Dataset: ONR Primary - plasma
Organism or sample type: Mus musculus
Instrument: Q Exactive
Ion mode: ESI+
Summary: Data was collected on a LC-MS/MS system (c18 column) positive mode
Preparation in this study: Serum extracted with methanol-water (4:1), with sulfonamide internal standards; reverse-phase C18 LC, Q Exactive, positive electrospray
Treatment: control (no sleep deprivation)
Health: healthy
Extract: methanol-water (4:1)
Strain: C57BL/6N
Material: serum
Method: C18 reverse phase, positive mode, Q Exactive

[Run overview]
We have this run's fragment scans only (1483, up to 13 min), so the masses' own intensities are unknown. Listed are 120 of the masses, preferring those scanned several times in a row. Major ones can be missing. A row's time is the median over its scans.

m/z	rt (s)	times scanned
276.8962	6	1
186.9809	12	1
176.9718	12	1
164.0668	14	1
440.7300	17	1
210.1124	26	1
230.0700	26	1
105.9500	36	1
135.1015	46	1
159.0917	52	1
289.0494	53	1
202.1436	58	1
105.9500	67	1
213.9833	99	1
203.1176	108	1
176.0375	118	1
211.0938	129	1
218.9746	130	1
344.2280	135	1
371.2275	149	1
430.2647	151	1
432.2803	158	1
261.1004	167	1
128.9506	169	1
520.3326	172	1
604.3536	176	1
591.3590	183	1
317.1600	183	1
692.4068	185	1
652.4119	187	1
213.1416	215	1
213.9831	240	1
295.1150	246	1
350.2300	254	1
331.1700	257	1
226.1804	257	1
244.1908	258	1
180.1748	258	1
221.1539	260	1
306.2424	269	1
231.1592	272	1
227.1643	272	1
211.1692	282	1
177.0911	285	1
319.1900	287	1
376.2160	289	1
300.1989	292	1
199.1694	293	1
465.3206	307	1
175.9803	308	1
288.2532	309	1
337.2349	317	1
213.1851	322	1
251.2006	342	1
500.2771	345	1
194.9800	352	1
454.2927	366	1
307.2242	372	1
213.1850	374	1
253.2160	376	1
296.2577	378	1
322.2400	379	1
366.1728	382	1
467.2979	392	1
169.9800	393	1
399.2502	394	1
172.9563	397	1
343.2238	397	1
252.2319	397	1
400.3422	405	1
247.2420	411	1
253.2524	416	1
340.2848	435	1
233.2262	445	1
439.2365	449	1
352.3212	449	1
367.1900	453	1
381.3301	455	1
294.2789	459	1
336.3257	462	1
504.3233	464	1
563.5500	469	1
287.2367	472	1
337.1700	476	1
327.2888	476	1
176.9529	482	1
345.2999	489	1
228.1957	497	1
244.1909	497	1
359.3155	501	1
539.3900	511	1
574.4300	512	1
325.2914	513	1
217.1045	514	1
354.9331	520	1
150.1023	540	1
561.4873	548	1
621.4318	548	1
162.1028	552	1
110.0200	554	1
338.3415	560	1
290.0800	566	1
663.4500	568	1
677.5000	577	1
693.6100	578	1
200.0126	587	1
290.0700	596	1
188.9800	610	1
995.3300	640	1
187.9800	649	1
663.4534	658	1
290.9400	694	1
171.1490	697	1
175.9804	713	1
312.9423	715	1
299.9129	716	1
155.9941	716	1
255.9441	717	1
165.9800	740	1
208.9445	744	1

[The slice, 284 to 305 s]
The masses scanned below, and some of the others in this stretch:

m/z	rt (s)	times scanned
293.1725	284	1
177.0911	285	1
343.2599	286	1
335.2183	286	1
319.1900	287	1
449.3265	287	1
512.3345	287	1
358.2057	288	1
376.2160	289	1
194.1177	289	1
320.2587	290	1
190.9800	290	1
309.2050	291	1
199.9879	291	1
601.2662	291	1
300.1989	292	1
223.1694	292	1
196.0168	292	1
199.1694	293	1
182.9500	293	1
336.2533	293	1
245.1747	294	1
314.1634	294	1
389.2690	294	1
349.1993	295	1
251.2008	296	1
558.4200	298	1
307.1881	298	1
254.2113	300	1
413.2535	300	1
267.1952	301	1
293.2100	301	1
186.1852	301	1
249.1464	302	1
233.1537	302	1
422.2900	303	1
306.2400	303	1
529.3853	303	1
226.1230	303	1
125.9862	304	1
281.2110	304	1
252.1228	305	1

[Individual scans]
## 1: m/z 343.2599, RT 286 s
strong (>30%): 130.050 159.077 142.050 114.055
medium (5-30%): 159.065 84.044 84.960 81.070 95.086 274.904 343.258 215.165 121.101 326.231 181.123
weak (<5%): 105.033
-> Low-mass fragments fit 159.077 C6H11N2O3+, 142.050 C6H8NO3+, 130.050 C5H8NO3+, 121.101 C9H13+, 114.055 C5H8NO2+, 95.086 C7H11+, 84.044 C4H6NO+, 81.070 C6H9+. Possible markers: 84.044 (glutamate or glutamine fragment).

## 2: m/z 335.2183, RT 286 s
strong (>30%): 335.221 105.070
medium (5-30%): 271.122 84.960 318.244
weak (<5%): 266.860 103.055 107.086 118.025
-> Low-mass fragments fit 107.086 C8H11+, 105.070 C8H9+, 103.055 C8H7+.

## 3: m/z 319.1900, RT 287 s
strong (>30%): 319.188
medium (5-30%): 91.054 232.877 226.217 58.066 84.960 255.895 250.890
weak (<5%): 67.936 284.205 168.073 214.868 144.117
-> Low-mass fragments fit 91.054 C7H7+, 58.066 C3H8N+. Possible markers: 91.054 (benzyl or tropylium).

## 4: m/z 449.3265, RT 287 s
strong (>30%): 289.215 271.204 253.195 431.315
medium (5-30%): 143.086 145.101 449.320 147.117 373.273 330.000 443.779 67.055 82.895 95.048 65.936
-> Likely formula C27H44O5 ([M+H]+, ion C27H45O5+).
Annotated peaks: 431.315 C27H43O4+ (loss of H2O) | 373.273 C24H37O3+ (loss of C3H8O2) | 289.215 C19H29O2+ (loss of C8H16O3) | 147.117 C11H15+ | 145.101 C11H13+ | 143.086 C11H11+ | 67.055 C5H7+

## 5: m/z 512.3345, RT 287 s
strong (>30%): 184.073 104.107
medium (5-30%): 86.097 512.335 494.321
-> A weak lead: LPC 16:0;O, C24H50NO8P, [M+H]+.
Annotated peaks: 512.335 C24H51NO8P+ (precursor) | 184.073 C5H15NO4P+ | 104.107 C5H14NO+ | 86.097 C5H12N+

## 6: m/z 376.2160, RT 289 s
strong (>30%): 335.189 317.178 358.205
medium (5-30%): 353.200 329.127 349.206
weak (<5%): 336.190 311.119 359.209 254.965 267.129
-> Losses from the precursor: H2O to 358.205. Ranked ion formulas (unconfirmed): C18H34NO5S+ 0.24.

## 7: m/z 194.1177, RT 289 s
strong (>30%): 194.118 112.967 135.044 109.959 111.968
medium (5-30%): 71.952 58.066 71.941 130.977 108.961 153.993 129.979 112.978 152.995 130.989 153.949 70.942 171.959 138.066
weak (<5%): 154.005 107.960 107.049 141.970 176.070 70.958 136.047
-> Ion formula C11H16NO2+; adduct and structure open. A better scan would help confirm this. Much of the strong signal is not assigned to this ion.

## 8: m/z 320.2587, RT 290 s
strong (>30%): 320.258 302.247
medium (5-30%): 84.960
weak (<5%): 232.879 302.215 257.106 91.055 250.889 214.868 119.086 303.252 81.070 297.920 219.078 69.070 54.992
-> Likely formula C20H33NO2 ([M+H]+, ion C20H34NO2+).
Annotated peaks: 320.258 C20H34NO2+ (precursor) | 302.247 C20H32NO+ (loss of H2O) | 119.086 C9H11+ | 91.055 C7H7+ | 81.070 C6H9+ | 69.070 C5H9+

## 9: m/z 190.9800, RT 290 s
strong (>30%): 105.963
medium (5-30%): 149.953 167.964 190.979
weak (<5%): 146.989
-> Likely inorganic or metal-containing ion.

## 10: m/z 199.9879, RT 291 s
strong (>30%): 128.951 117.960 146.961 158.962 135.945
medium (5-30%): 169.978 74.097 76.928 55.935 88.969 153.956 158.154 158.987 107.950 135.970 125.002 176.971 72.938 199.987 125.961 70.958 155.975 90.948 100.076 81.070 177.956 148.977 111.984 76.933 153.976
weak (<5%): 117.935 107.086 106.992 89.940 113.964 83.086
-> Likely inorganic or metal-containing ion.

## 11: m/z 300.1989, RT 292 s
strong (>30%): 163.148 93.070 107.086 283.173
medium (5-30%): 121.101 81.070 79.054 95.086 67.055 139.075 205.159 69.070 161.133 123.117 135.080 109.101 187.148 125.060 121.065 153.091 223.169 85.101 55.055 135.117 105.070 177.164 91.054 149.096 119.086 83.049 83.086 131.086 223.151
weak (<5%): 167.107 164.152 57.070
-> Ion formula C16H30NO2S+; adduct and structure open.
Annotated peaks: 283.173 C16H27O2S+ (loss of NH3) | 223.169 C14H23O2+ (loss of C2H7NS) | 223.151 C14H23S+ (loss of C2H7NO2) | 205.159 C14H21O+ | 187.148 C14H19+ | 177.164 C13H21+ (loss of C3H9NO2S) | 167.107 C10H15O2+ (loss of C6H15NS) | 163.148 C12H19+ (loss of C4H11NO2S) | 161.133 C12H17+ | 153.091 C9H13O2+ (loss of C7H17NS) | 149.096 C10H13O+ | 139.075 C8H11O2+ (loss of C8H19NS) | 135.117 C10H15+ (loss of C6H15NO2S) | 135.080 C9H11O+ | 131.086 C10H11+ | 125.060 C7H9O2+ (loss of C9H21NS) | 123.117 C9H15+ (loss of C7H15NO2S) | 121.101 C9H13+ (loss of C7H17NO2S) | 121.065 C8H9O+ | 119.086 C9H11+ | 109.101 C8H13+ (loss of C8H17NO2S) | 107.086 C8H11+ (loss of C8H19NO2S) | 105.070 C8H9+ | 95.086 C7H11+ | 93.070 C7H9+ | 91.054 C7H7+ | 85.101 C6H13+ | 83.086 C6H11+ | 83.049 C5H7O+ | 81.070 C6H9+ | 79.054 C6H7+ | 69.070 C5H9+ | 67.055 C5H7+ | 57.070 C4H9+ | 55.055 C4H7+

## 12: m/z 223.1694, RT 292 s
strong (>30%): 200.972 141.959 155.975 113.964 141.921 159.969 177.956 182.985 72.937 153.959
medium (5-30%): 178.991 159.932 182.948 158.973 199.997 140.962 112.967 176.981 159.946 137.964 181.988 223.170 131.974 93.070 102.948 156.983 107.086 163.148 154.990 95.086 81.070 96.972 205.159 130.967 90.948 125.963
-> Ion formula C14H23O2+; adduct and structure open. A better scan would help confirm this. Much of the strong signal is not assigned to this ion.

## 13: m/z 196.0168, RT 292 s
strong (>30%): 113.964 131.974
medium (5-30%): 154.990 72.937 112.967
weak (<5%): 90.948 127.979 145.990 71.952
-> Likely inorganic or metal-containing ion.

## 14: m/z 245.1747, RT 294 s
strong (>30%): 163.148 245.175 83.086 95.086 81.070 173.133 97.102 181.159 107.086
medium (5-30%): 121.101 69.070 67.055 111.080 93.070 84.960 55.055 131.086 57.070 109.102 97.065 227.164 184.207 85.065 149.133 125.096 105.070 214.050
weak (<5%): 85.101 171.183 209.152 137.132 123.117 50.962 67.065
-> Neutral formula C13H24O4 ([M+H]+); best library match Brassylic acid, SMILES O=C(O)CCCCCCCCCCCC(=O)O. Shorthand FA 13:1;O2. Chain isomers are possible.
Annotated peaks: 245.175 C13H25O4+ (precursor) | 227.164 C13H23O3+ (loss of H2O) | 181.159 C12H21O+ (loss of CH2O2 + H2O) | 173.133 C13H17+ | 163.148 C12H19+ | 149.133 C11H17+ | 131.086 C10H11+ | 125.096 C8H13O+ (loss of C5H12O3) | 123.117 C9H15+ (loss of C4H10O4) | 121.101 C9H13+ | 111.080 C7H11O+ (loss of C6H14O3) | 109.102 C8H13+ (loss of C5H12O4) | 107.086 C8H11+ | 105.070 C8H9+ | 97.102 C7H13+ (loss of C6H12O4) | 97.065 C6H9O+ (loss of C7H16O3) | 95.086 C7H11+ (loss of C6H14O4) | 93.070 C7H9+ | 85.101 C6H13+ (loss of C7H12O4) | 85.065 C5H9O+ (loss of C8H16O3) | 83.086 C6H11+ (loss of C7H14O4) | 81.070 C6H9+ (loss of C7H16O4) | 69.070 C5H9+ (loss of C8H16O4) | 67.055 C5H7+ (loss of C8H18O4) | 57.070 C4H9+ (loss of C9H16O4) | 55.055 C4H7+ (loss of C9H18O4)

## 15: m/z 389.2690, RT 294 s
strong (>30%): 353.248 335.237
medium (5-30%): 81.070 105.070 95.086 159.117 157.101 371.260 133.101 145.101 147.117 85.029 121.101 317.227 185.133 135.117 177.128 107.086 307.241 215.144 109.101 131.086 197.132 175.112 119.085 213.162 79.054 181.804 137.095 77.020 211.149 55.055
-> Ion formula C24H37O4+; adduct and structure open.
Annotated peaks: 353.248 C24H33O2+ (loss of 2 H2O) | 335.237 C24H31O+ (loss of 3 H2O) | 317.227 C24H29+ | 307.241 C23H31+ | 215.144 C15H19O+ (loss of C9H18O3) | 211.149 C16H19+ (loss of C8H18O4) | 197.132 C15H17+ (loss of C9H20O4) | 185.133 C14H17+ | 177.128 C12H17O+ | 175.112 C12H15O+ | 159.117 C12H15+ | 157.101 C12H13+ | 147.117 C11H15+ | 145.101 C11H13+ | 135.117 C10H15+ | 133.101 C10H13+ | 131.086 C10H11+ | 121.101 C9H13+ | 119.085 C9H11+ | 109.101 C8H13+ | 107.086 C8H11+ | 105.070 C8H9+ | 95.086 C7H11+ | 85.029 C4H5O2+ | 81.070 C6H9+ | 79.054 C6H7+ | 55.055 C4H7+

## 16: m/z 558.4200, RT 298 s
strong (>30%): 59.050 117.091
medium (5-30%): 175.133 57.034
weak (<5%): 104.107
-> C27H56O10, seen as [M+NH4]+; assigned to PPG (9), CC(O)COC(C)COC(C)COC(C)COC(C)COC(C)COC(C)COC(C)COC(C)CO.
Annotated peaks: 175.133 C9H19O3+ | 117.091 C6H13O2+ | 59.050 C3H7O+ | 57.034 C3H5O+
Candidates for C27H56O10 [M+NH4]+, with the chance of each: PPG (9), CC(O)COC(C)COC(C)COC(C)COC(C)COC(C)COC(C)COC(C)COC(C)CO, p=0.97 | something else, p=0.03

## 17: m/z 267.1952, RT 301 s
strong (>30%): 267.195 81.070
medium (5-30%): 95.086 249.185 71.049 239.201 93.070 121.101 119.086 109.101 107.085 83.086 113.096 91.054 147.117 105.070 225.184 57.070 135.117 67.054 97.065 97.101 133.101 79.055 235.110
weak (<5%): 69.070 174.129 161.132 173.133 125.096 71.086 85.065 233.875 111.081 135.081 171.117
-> Ion formula C16H27O3+; adduct and structure open.
Annotated peaks: 267.195 C16H27O3+ (precursor) | 249.185 C16H25O2+ (loss of H2O) | 239.201 C15H27O2+ (loss of CO) | 225.184 C14H25O2+ (loss of C2H2O) | 173.133 C13H17+ | 171.117 C13H15+ | 161.132 C12H17+ (loss of C4H10O3) | 147.117 C11H15+ (loss of C5H12O3) | 135.117 C10H15+ (loss of C6H12O3) | 135.081 C9H11O+ (loss of C7H16O2) | 133.101 C10H13+ (loss of C6H14O3) | 125.096 C8H13O+ (loss of C8H14O2) | 121.101 C9H13+ (loss of C7H14O3) | 119.086 C9H11+ (loss of C7H16O3) | 113.096 C7H13O+ (loss of C9H14O2) | 111.081 C7H11O+ (loss of C9H16O2) | 109.101 C8H13+ (loss of C8H14O3) | 107.085 C8H11+ (loss of C8H16O3) | 105.070 C8H9+ (loss of C8H18O3) | 97.101 C7H13+ (loss of C9H14O3) | 97.065 C6H9O+ (loss of C10H18O2) | 95.086 C7H11+ (loss of C9H16O3) | 93.070 C7H9+ (loss of C9H18O3) | 91.054 C7H7+ (loss of C9H20O3) | 85.065 C5H9O+ (loss of C11H18O2) | 83.086 C6H11+ (loss of C10H16O3) | 81.070 C6H9+ (loss of C10H18O3) | 79.055 C6H7+ (loss of C10H20O3) | 71.086 C5H11+ (loss of C11H16O3) | 71.049 C4H7O+ (loss of C12H20O2) | 69.070 C5H9+ (loss of C11H18O3) | 67.054 C5H7+ | 57.070 C4H9+

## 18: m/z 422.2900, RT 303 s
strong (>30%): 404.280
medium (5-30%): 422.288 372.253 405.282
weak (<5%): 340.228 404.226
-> Likely formula C24H39NO5 ([M+H]+, ion C24H40NO5+).
Annotated peaks: 422.288 C24H40NO5+ (precursor) | 404.280 C24H38NO4+ (loss of H2O) | 372.253 C23H34NO3+ | 340.228 C22H30NO2+

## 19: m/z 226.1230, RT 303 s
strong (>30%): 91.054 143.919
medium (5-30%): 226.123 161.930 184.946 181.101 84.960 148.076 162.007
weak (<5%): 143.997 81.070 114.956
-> Ion formula C15H16NO+; adduct and structure open.
Annotated peaks: 226.123 C15H16NO+ (precursor) | 181.101 C14H13+ (loss of CH3NO) | 148.076 C9H10NO+ (loss of C6H6) | 91.054 C7H7+ (loss of C8H9NO)

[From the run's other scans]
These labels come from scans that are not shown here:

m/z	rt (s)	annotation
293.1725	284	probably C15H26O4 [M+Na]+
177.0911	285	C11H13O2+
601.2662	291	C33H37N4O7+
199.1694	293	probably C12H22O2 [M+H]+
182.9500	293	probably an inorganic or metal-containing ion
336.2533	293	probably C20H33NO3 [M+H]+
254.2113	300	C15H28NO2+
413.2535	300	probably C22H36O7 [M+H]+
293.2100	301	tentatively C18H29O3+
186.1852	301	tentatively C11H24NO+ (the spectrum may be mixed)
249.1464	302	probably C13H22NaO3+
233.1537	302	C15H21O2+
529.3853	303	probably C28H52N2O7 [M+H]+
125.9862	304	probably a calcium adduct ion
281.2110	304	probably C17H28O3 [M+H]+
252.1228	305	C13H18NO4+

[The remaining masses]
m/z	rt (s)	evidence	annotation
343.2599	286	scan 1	not assigned
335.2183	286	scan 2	not assigned
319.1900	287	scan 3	not assigned
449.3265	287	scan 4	probably C27H44O5 [M+H]+
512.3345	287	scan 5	tentatively LPC 16:0;O, C24H50NO8P [M+H]+
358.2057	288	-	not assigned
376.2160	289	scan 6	not assigned
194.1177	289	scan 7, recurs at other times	probably C11H16NO2+ (the spectrum may be mixed) (perhaps background, or a peak's tail)
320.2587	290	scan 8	probably C20H33NO2 [M+H]+
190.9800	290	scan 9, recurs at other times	probably an inorganic or metal-containing ion (perhaps background, or a peak's tail)
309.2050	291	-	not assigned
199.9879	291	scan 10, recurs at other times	probably an inorganic or metal-containing ion (perhaps background, or a peak's tail)
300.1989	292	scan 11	C16H30NO2S+
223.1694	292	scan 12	probably C14H23O2+ (the spectrum may be mixed)
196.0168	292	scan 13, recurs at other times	probably an inorganic or metal-containing ion (perhaps background, or a peak's tail)
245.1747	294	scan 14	putatively Brassylic acid or an isomer, C13H24O4 [M+H]+, usually a lab contaminant
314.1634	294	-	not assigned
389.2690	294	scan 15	C24H37O4+
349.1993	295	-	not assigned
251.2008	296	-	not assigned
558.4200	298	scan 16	PPG (9), C27H56O10 [M+NH4]+, usually a lab contaminant
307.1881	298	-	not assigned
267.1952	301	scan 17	C16H27O3+
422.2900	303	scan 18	probably C24H39NO5 [M+H]+
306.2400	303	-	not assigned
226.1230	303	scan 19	C15H16NO+